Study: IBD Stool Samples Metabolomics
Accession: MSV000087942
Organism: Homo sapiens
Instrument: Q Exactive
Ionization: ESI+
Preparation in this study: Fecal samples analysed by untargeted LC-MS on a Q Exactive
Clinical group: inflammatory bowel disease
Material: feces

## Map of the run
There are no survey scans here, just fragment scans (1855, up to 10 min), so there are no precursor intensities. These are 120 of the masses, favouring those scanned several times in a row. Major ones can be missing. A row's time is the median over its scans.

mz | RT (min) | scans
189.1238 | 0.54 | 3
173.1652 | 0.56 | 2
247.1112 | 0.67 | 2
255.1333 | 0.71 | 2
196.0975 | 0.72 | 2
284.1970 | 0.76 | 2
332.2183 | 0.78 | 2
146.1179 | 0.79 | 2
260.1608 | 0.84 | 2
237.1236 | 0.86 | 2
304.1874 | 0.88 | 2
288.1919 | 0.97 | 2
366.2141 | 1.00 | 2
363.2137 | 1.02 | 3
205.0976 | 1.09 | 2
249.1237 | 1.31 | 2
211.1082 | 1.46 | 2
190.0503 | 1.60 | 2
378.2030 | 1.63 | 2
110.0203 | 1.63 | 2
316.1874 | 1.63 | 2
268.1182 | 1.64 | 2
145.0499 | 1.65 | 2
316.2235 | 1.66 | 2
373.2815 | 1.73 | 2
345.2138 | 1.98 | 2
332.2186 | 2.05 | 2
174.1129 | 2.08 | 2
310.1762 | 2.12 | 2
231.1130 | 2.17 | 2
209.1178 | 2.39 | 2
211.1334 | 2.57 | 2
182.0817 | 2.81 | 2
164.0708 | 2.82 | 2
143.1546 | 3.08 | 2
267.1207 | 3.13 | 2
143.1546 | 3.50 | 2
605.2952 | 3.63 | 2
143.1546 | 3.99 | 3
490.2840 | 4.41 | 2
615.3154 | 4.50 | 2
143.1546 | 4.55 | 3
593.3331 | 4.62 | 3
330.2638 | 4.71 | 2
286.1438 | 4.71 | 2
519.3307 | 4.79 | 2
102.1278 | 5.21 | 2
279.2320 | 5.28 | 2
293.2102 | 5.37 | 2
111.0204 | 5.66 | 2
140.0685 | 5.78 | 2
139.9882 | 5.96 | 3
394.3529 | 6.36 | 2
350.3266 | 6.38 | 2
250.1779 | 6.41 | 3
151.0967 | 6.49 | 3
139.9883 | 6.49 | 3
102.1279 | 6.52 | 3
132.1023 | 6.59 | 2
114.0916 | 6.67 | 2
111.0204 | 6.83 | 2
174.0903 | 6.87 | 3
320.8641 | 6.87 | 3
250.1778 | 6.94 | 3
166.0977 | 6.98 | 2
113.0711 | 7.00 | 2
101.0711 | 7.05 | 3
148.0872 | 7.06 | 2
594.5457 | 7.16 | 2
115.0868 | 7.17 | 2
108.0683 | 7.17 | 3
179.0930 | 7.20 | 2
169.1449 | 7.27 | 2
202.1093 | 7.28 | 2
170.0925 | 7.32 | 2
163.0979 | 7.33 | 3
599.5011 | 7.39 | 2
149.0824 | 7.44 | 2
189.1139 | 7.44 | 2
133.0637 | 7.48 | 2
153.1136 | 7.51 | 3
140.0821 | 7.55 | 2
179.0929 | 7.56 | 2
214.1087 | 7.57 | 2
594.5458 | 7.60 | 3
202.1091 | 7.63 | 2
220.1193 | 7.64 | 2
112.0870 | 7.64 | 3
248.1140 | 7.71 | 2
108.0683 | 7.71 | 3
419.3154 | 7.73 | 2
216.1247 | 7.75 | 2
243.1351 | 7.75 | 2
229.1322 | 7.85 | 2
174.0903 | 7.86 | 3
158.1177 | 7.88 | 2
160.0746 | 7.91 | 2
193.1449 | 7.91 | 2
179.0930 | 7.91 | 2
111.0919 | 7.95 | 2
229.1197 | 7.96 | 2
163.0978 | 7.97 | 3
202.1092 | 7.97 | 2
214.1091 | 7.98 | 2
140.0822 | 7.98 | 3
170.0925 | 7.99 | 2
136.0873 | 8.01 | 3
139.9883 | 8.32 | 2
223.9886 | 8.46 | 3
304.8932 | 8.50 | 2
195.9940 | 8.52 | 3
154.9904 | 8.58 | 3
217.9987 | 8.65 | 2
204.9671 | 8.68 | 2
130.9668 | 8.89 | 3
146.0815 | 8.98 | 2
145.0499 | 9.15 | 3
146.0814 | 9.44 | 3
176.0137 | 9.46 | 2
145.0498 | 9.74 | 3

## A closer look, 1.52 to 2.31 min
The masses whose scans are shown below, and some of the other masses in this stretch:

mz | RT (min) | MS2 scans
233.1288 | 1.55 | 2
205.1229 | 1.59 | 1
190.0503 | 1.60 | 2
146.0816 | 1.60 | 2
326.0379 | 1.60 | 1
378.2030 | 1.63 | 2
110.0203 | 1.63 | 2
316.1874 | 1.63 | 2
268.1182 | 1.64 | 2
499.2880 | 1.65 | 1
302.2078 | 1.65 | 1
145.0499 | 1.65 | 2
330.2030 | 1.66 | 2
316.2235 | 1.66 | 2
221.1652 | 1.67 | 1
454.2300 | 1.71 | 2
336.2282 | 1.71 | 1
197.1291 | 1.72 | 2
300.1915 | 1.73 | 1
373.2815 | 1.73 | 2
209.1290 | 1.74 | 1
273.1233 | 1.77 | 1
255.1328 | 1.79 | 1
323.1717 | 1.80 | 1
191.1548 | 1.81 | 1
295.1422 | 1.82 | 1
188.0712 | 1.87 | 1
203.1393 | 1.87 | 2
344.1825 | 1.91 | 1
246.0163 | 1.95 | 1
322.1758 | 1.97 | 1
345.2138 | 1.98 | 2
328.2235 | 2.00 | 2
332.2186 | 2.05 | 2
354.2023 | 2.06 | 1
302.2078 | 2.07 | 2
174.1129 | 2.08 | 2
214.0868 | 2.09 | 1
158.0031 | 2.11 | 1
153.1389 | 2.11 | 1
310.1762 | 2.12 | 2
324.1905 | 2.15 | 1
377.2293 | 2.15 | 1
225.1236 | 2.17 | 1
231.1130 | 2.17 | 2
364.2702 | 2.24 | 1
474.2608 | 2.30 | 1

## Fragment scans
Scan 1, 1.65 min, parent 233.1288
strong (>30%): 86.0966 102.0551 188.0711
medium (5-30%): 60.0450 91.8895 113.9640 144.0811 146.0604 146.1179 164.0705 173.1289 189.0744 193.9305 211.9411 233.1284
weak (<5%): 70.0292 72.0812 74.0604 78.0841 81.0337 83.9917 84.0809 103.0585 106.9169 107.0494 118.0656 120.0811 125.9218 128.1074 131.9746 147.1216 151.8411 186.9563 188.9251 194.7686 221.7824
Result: Likely formula C13H16N2O2 ([M+H]+, ion C13H17N2O2+). Class: Indoles and derivatives.
Peak assignments:
- 233.1284: C13H17N2O2+ (precursor)
- 188.0711: C11H10NO2+ loss of C2H7N
- 164.0705: C9H10NO2+ loss of C4H7N
- 146.0604: C9H8NO+ loss of C4H9NO
- 144.0811: C10H10N+ loss of C3H7NO2
- 102.0551: C4H8NO2+ loss of C9H9N
- 86.0966: C5H12N+ loss of C8H5NO2
- 60.0450: C2H6NO+ loss of C11H11NO
Chance of each structure for C13H16N2O2 [M+H]+:
- 2-(dimethylamino)-3-(1H-indol-3-yl)propanoic acid, CN(C)C(Cc1c[nH]c2ccccc12)C(=O)O: 0.24
- none of these: 0.76

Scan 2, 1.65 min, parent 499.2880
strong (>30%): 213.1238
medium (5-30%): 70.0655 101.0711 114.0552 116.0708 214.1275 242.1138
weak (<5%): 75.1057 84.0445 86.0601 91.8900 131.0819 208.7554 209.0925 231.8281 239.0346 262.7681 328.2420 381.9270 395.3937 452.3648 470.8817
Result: Ion formula probably C22H39N6O7+. Another ion of the same compound would help confirm this.
Peak assignments:
- 242.1138: C10H16N3O4+
- 213.1238: C10H17N2O3+
- 116.0708: C5H10NO2+
- 114.0552: C5H8NO2+
- 101.0711: C4H9N2O+
- 86.0601: C4H8NO+
- 70.0655: C4H8N+

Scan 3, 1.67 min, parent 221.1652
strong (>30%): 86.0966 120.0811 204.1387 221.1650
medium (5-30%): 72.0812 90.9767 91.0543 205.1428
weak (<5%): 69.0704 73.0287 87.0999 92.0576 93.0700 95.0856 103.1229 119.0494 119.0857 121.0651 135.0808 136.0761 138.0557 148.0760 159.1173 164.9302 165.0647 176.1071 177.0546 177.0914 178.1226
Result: Likely formula C13H20N2O ([M+H]+, ion C13H21N2O+).
Peak assignments:
- 221.1650: C13H21N2O+ (precursor)
- 204.1387: C13H18NO+ loss of NH3
- 178.1226: C11H16NO+ loss of C2H5N
- 136.0761: C8H10NO+ loss of C5H11N
- 121.0651: C8H9O+ loss of C5H12N2
- 120.0811: C8H10N+ loss of C5H11NO
- 103.1229: C5H15N2+ loss of C8H6O
- 91.0543: C7H7+ loss of C6H14N2O
- 86.0966: C5H12N+ loss of C8H9NO
- 72.0812: C4H10N+ loss of C9H11NO
- 69.0704: C5H9+ loss of C8H12N2O
Chance of each structure for C13H20N2O [M+H]+:
- N-(5-aminopentyl)-2-phenylacetamide, NCCCCCNC(=O)Cc1ccccc1 (in silico): 0.22
- none of these: 0.78

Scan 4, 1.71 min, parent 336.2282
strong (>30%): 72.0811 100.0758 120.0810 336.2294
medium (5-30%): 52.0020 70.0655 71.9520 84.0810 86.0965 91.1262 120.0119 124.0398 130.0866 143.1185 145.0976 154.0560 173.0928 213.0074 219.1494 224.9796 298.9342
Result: Ion formula probably C18H30N3O3+.
Peak assignments:
- 336.2294: C18H30N3O3+ (precursor)
- 219.1494: C13H19N2O+ loss of C5H11NO2
- 173.0928: C7H13N2O3+ loss of C11H17N
- 145.0976: C6H13N2O2+ loss of C12H17NO
- 143.1185: C7H15N2O+ loss of C11H15NO2
- 130.0866: C6H12NO2+
- 124.0398: C6H6NO2+
- 120.0810: C8H10N+
- 100.0758: C5H10NO+
- 86.0965: C5H12N+
- 84.0810: C5H10N+
- 72.0811: C4H10N+
- 70.0655: C4H8N+

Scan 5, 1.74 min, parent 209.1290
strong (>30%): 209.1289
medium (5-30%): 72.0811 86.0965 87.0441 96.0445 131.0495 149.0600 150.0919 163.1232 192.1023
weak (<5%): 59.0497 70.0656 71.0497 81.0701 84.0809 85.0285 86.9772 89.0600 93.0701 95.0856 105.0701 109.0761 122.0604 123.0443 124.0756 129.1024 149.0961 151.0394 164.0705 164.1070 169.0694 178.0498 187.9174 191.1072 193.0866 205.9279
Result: Ion formula probably C11H17N2O2+.
Peak assignments:
- 209.1289: C11H17N2O2+ (precursor)
- 192.1023: C11H14NO2+ loss of NH3
- 164.1070: C10H14NO+ loss of CH3NO
- 164.0705: C9H10NO2+ loss of C2H7N
- 163.1232: C10H15N2+ loss of CH2O2
- 150.0919: C9H12NO+ loss of C2H5NO
- 149.0961: C10H13O+ loss of CH4N2O
- 149.0600: C9H9O2+ loss of C2H8N2
- 131.0495: C9H7O+
- 129.1024: C6H13N2O+ loss of C5H4O
- 124.0756: C7H10NO+ loss of C4H7NO
- 123.0443: C7H7O2+ loss of C4H10N2
- 122.0604: C7H8NO+ loss of C4H9NO
- 109.0761: C6H9N2+ loss of C5H8O2
- 105.0701: C8H9+ loss of C3H8N2O2
- 96.0445: C5H6NO+ loss of C6H11NO
- 95.0856: C7H11+ loss of C4H6N2O2
- 93.0701: C7H9+ loss of C4H8N2O2
- 87.0441: C4H7O2+ loss of C7H10N2
- 86.0965: C5H12N+ loss of C6H5NO2
- 85.0285: C4H5O2+ loss of C7H12N2
- 84.0809: C5H10N+ loss of C6H7NO2
- 81.0701: C6H9+ loss of C5H8N2O2
- 72.0811: C4H10N+ loss of C7H7NO2
- 71.0497: C4H7O+ loss of C7H10N2O
- 70.0656: C4H8N+ loss of C7H9NO2
- 59.0497: C3H7O+ loss of C8H10N2O

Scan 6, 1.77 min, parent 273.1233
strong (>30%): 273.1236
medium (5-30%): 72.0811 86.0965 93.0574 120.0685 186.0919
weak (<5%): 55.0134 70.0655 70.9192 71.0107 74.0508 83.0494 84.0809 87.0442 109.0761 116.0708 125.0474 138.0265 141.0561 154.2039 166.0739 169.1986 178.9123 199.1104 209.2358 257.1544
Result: Ion formula probably C15H17N2O3+.
Peak assignments:
- 273.1236: C15H17N2O3+ (precursor)
- 186.0919: C12H12NO+ loss of C3H5NO2
- 166.0739: C8H10N2O2+•
- 125.0474: C6H7NO2+•
- 120.0685: C7H8N2+•
- 116.0708: C5H10NO2+ loss of C10H7NO
- 109.0761: C6H9N2+ loss of C9H8O3
- 93.0574: C6H7N+•
- 87.0442: C4H7O2+ loss of C11H10N2O
- 86.0965: C5H12N+ loss of C10H5NO3
- 84.0809: C5H10N+ loss of C10H7NO3
- 83.0494: C5H7O+ loss of C10H10N2O2
- 72.0811: C4H10N+
- 70.0655: C4H8N+

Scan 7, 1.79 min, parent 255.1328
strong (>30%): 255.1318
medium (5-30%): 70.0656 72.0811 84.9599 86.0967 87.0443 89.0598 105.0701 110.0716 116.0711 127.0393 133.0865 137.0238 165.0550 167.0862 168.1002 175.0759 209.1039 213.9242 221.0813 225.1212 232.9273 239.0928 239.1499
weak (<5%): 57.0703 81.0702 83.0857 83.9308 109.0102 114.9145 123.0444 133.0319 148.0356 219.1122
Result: Likely formula C10H20N2O4 ([M+Na]+, ion C10H20N2NaO4+). Another ion of the same compound would help confirm this.
Peak assignments:
- 255.1318: C10H20N2NaO4+ (precursor)
- 225.1212: C9H18N2NaO3+ loss of CH2O
- 168.1002: C7H15NNaO2+ loss of C3H5NO2
- 137.0238: C7H5O3+
- 133.0865: C6H13O3+ loss of C4H7N2NaO
- 127.0393: C6H7O3+
- 123.0444: C7H7O2+
- 116.0711: C5H10NO2+ loss of C5H10NNaO2
- 105.0701: C8H9+
- 89.0598: C4H9O2+ loss of C6H11N2NaO2
- 87.0443: C4H7O2+ loss of C6H13N2NaO2
- 86.0967: C5H12N+ loss of C5H8NNaO4
- 83.0857: C6H11+ loss of C4H9N2NaO4
- 81.0702: C6H9+ loss of C4H11N2NaO4
- 72.0811: C4H10N+ loss of C6H10NNaO4
- 70.0656: C4H8N+ loss of C6H12NNaO4
- 57.0703: C4H9+ loss of C6H11N2NaO4

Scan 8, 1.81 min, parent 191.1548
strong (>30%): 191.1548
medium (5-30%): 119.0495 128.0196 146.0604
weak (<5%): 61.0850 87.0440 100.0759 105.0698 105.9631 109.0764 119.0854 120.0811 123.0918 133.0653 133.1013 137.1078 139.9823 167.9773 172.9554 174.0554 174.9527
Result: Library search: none. Formula: undetermined. Mass differences fit C5H8 to 123.0918. Small ions: 137.1078 C8H13N2+, 133.1013 C10H13+, 123.0918 C7H11N2+, 120.0811 C8H10N+, 119.0854 C9H11+, 109.0764 C6H9N2+, 105.0698 C8H9+.

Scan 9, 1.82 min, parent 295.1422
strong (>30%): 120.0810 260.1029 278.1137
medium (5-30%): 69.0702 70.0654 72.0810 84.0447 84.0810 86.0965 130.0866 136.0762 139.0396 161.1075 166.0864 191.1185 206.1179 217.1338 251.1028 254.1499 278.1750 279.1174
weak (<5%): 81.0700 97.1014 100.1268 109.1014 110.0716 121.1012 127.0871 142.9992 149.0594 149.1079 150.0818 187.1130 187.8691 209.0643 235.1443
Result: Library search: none. Formula: undetermined. Small ions: 161.1075 C10H13N2+, 136.0762 C8H10NO+, 130.0866 C6H12NO2+, 120.0810 C8H10N+, 86.0965 C5H12N+, 84.0810 C5H10N+, 84.0447 C4H6NO+, 72.0810 C4H10N+, 70.0654 C4H8N+, 69.0702 C5H9+.

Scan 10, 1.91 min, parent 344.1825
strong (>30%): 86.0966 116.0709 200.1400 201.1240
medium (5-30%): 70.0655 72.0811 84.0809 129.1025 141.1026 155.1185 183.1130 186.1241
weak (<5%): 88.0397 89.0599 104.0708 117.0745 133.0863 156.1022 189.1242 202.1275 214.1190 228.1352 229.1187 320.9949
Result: [M+H]+ of C15H25N3O6; a weak lead is Asp-Ile-Pro, CCC(C)C(NC(=O)C(N)CC(=O)O)C(=O)N1CCCC1C(=O)O or something close to it. Class: Carboxylic acids and derivatives.
Peak assignments:
- 228.1352: C10H18N3O3+ loss of C5H8O3
- 201.1240: C9H17N2O3+ loss of C6H9NO3
- 200.1400: C9H18N3O2+ loss of C6H8O4
- 186.1241: C8H16N3O2+ loss of C7H10O4
- 183.1130: C9H15N2O2+ loss of C6H11NO4
- 155.1185: C8H15N2O+ loss of C7H11NO5
- 141.1026: C7H13N2O+
- 129.1025: C6H13N2O+
- 116.0709: C5H10NO2+
- 86.0966: C5H12N+
- 84.0809: C5H10N+
- 72.0811: C4H10N+
- 70.0655: C4H8N+

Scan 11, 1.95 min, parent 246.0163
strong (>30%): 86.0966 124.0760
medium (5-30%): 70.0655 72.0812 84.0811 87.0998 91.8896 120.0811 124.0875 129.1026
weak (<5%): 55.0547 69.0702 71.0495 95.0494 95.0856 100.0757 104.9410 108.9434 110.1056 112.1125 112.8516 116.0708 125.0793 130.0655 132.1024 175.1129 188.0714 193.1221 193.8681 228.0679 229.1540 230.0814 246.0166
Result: Ion formula probably C10H9KNO4+. Another ion of the same compound would help confirm this. Much of the strong signal is not assigned to this ion.

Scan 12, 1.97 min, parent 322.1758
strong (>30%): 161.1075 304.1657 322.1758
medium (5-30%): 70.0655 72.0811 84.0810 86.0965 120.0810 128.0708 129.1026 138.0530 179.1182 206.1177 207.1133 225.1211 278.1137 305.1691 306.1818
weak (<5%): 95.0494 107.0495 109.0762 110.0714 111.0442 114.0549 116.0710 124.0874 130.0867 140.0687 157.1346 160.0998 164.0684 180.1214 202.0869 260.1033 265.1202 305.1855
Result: Ion formula probably C16H24N3O4+. Another ion of the same compound would help confirm this.
Peak assignments:
- 322.1758: C16H24N3O4+ (precursor)
- 304.1657: C16H22N3O3+ loss of H2O
- 278.1137: C13H16N3O4+ loss of C3H8
- 260.1033: C13H14N3O3+
- 207.1133: C11H15N2O2+ loss of C5H9NO2
- 206.1177: C12H16NO2+ loss of C4H8N2O2
- 179.1182: C10H15N2O+ loss of C6H9NO3
- 161.1075: C10H13N2+ loss of C6H11NO4
- 129.1026: C6H13N2O+ loss of C10H11NO3
- 128.0708: C6H10NO2+ loss of C10H14N2O2
- 120.0810: C8H10N+
- 111.0442: C6H7O2+
- 109.0762: C6H9N2+
- 86.0965: C5H12N+
- 84.0810: C5H10N+
- 72.0811: C4H10N+
- 70.0655: C4H8N+

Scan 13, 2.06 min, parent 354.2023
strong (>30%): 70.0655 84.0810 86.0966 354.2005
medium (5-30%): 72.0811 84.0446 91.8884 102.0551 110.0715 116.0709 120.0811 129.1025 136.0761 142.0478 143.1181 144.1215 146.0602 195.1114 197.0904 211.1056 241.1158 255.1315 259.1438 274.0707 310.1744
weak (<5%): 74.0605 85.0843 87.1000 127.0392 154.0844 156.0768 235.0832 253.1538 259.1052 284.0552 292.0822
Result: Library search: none. Ranked ion formulas (unconfirmed): C17H28N3O5+ 0.83. If right, neutral C17H27N3O5, [M+H]+. If C17H28N3O5+: fragments: 259.1438 C15H19N2O2+, 156.0768 C6H10N3O2+, 146.0602 C9H8NO+, 143.1181 C7H15N2O+, 136.0761 C8H10NO+, 129.1025 C6H13N2O+, 127.0392 C6H7O3+, 120.0811 C8H10N+, 116.0709 C5H10NO2+, 110.0715 C5H8N3+, 102.0551 C4H8NO2+, 86.0966 C5H12N+, 84.0810 C5H10N+, 84.0446 C4H6NO+, 74.0605 C3H8NO+, 72.0811 C4H10N+, 70.0655 C4H8N+.

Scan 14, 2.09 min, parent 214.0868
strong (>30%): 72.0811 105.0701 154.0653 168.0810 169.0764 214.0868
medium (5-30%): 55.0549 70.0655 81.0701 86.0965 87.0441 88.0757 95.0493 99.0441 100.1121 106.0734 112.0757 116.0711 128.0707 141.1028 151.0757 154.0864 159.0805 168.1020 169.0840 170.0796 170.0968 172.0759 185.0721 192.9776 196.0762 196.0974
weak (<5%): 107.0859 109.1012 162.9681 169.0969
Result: Ion formula probably C13H12NO2+.
Peak assignments:
- 214.0868: C13H12NO2+ (precursor)
- 196.0762: C13H10NO+ loss of H2O
- 172.0759: C11H10NO+ loss of C2H2O
- 170.0968: C12H12N+ loss of CO2
- 168.0810: C12H10N+ loss of CH2O2
- 159.0805: C11H11O+ loss of C2HNO
- 154.0653: C11H8N+ loss of C2H4O2
- 105.0701: C8H9+ loss of C5H3NO2
- 99.0441: C5H7O2+ loss of C8H5N
- 95.0493: C6H7O+ loss of C7H5NO
- 87.0441: C4H7O2+ loss of C9H5N
- 55.0549: C4H7+ loss of C9H5NO2

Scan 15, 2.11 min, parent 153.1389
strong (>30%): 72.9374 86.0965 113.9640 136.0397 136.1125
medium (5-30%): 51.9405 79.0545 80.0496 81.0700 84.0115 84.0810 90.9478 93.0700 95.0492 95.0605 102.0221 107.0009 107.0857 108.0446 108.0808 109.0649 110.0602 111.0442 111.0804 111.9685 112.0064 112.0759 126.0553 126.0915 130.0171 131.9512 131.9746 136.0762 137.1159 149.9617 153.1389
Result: Ion formula C9H17N2+; adduct and structure open. Possibly formed in the source. Much of the strong signal is not assigned to this ion.

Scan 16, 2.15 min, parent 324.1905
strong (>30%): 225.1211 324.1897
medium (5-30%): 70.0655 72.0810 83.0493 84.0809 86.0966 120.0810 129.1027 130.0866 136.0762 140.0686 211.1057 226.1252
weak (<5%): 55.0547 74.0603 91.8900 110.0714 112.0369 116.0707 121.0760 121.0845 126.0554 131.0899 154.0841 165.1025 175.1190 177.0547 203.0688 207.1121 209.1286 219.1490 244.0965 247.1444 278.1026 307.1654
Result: Likely formula C14H27N3O4 ([M+Na]+, ion C14H27N3NaO4+).
Peak assignments:
- 324.1897: C14H27N3NaO4+ (precursor)
- 247.1444: C14H19N2O2+
- 225.1211: C9H18N2NaO3+ loss of C5H9NO
- 219.1490: C13H19N2O+
- 211.1057: C8H16N2NaO3+ loss of C6H11NO
- 209.1286: C11H17N2O2+
- 177.0547: C10H9O3+
- 165.1025: C9H13N2O+
- 154.0841: C6H13NNaO2+ loss of C8H14N2O2
- 140.0686: C5H11NNaO2+ loss of C9H16N2O2
- 136.0762: C8H10NO+
- 130.0866: C6H12NO2+ loss of C8H15N2NaO2
- 129.1027: C6H13N2O+ loss of C8H14NNaO3
- 126.0554: C6H8NO2+ loss of C8H19N2NaO2
- 121.0760: C7H9N2+
- 120.0810: C8H10N+
- 116.0707: C5H10NO2+
- 112.0369: C3H7NNaO2+
- 110.0714: C5H8N3+
- 86.0966: C5H12N+
- 84.0809: C5H10N+
- 83.0493: C5H7O+
- 74.0603: C3H8NO+
- 72.0810: C4H10N+
- 70.0655: C4H8N+
- 55.0547: C4H7+

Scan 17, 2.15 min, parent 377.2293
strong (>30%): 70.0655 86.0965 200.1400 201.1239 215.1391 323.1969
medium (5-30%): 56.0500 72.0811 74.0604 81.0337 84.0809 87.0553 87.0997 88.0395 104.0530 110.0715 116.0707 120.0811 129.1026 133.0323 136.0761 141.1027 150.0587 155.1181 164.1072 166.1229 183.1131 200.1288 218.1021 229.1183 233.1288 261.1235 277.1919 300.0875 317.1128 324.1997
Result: Ion formula probably C17H33N2O7+.
Peak assignments:
- 323.1969: C17H27N2O4+ loss of 3 H2O
- 277.1919: C16H25N2O2+
- 261.1235: C14H17N2O3+
- 229.1183: C10H17N2O4+ loss of C7H16O3
- 218.1021: C9H16NO5+ loss of C8H17NO2
- 215.1391: C10H19N2O3+ loss of C7H14O4
- 201.1239: C9H17N2O3+ loss of C8H16O4
- 200.1288: C10H18NO3+ loss of C7H15NO4
- 183.1131: C9H15N2O2+ loss of C8H18O5
- 166.1229: C10H16NO+
- 164.1072: C10H14NO+
- 155.1181: C8H15N2O+
- 141.1027: C7H13N2O+
- 136.0761: C8H10NO+
- 129.1026: C6H13N2O+
- 120.0811: C8H10N+
- 116.0707: C5H10NO2+
- 88.0395: C3H6NO2+
- 87.0553: C3H7N2O+
- 86.0965: C5H12N+
- 84.0809: C5H10N+
- 81.0337: C5H5O+
- 74.0604: C3H8NO+
- 72.0811: C4H10N+
- 70.0655: C4H8N+
- 56.0500: C3H6N+

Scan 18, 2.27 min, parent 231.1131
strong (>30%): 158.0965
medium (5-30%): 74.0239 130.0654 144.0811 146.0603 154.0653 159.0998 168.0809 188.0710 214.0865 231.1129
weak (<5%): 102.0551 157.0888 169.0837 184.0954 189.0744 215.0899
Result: Tetrahydroharman-3-carboxylic acid, C13H14N2O2, [M+H]+, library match (level 2). SMILES CC1NC(C(=O)O)Cc2c1[nH]c1ccccc21.
Peak assignments:
- 231.1129: C13H15N2O2+ (precursor)
- 214.0865: C13H12NO2+ loss of NH3
- 188.0710: C11H10NO2+ loss of C2H5N
- 168.0809: C12H10N+ loss of CH5NO2
- 158.0965: C11H12N+ loss of C2H3NO2
- 154.0653: C11H8N+ loss of C2H7NO2
- 146.0603: C9H8NO+ loss of C4H7NO
- 144.0811: C10H10N+ loss of C3H5NO2
- 130.0654: C9H8N+ indolylmethyl (quinolinium)
- 102.0551: C4H8NO2+ loss of C9H7N
- 74.0239: C2H4NO2+ loss of C11H11N

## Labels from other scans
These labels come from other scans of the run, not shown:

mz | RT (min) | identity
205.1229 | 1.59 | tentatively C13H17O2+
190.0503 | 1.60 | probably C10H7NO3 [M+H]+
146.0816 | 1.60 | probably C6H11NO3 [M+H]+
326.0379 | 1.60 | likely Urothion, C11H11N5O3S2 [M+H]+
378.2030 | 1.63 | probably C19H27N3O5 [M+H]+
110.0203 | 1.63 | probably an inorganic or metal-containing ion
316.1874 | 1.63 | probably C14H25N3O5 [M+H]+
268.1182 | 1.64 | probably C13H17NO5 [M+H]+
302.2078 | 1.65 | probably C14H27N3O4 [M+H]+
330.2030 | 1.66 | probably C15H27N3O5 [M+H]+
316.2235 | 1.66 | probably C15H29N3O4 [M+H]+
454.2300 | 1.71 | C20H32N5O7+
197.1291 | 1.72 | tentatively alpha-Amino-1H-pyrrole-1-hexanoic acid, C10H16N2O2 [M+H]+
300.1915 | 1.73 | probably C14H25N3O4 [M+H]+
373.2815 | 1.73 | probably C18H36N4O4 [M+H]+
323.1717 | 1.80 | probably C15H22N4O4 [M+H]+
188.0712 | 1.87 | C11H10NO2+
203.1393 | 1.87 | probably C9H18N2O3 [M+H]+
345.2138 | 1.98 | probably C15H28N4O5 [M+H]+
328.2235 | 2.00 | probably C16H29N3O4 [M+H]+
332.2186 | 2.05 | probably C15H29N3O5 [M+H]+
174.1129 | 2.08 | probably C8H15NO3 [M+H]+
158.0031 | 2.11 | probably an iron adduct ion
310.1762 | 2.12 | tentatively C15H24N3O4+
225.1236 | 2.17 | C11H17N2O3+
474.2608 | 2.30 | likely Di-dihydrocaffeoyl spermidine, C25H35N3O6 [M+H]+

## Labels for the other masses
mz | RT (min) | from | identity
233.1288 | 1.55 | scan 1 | probably C13H16N2O2 [M+H]+
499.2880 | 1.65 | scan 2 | tentatively C22H39N6O7+
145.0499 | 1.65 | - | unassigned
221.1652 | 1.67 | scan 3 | probably C13H20N2O [M+H]+
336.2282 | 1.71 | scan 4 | tentatively C18H30N3O3+
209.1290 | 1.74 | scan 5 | tentatively C11H17N2O2+
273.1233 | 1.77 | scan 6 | tentatively C15H17N2O3+
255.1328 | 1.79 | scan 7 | probably C10H20N2O4 [M+Na]+
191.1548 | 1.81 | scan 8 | unassigned
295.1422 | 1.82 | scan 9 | unassigned
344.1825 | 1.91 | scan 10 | tentatively Asp-Ile-Pro or an isomer, C15H25N3O6 [M+H]+
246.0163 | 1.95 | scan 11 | tentatively C10H9KNO4+ (the spectrum may be mixed)
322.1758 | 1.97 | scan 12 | tentatively C16H24N3O4+
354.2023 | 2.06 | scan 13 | unassigned
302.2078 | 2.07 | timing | probably [M+H]+ of the molecule that gives 324.1905 (C14H27N3O4)
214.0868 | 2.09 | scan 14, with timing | probably [M+H-NH3]+ of the molecule that gives 231.1130 (putatively Tetrahydroharman-3-carboxylic acid)
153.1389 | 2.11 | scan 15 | probably C9H17N2+ (the spectrum may be mixed)
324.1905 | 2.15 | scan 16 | probably C14H27N3O4 [M+Na]+
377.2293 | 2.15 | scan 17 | tentatively C17H33N2O7+
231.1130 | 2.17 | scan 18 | putatively Tetrahydroharman-3-carboxylic acid, C13H14N2O2 [M+H]+
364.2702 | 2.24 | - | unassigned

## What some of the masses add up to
- At 2.15 min, 2 masses probably come from one molecule, C14H27N3O4: 324.1905 [M+Na]+ and 302.2078 [M+H]+.
- At 2.17 min, 2 masses probably come from one molecule, putatively Tetrahydroharman-3-carboxylic acid (C13H14N2O2): 231.1130 [M+H]+ and 214.0868 [M+H-NH3]+.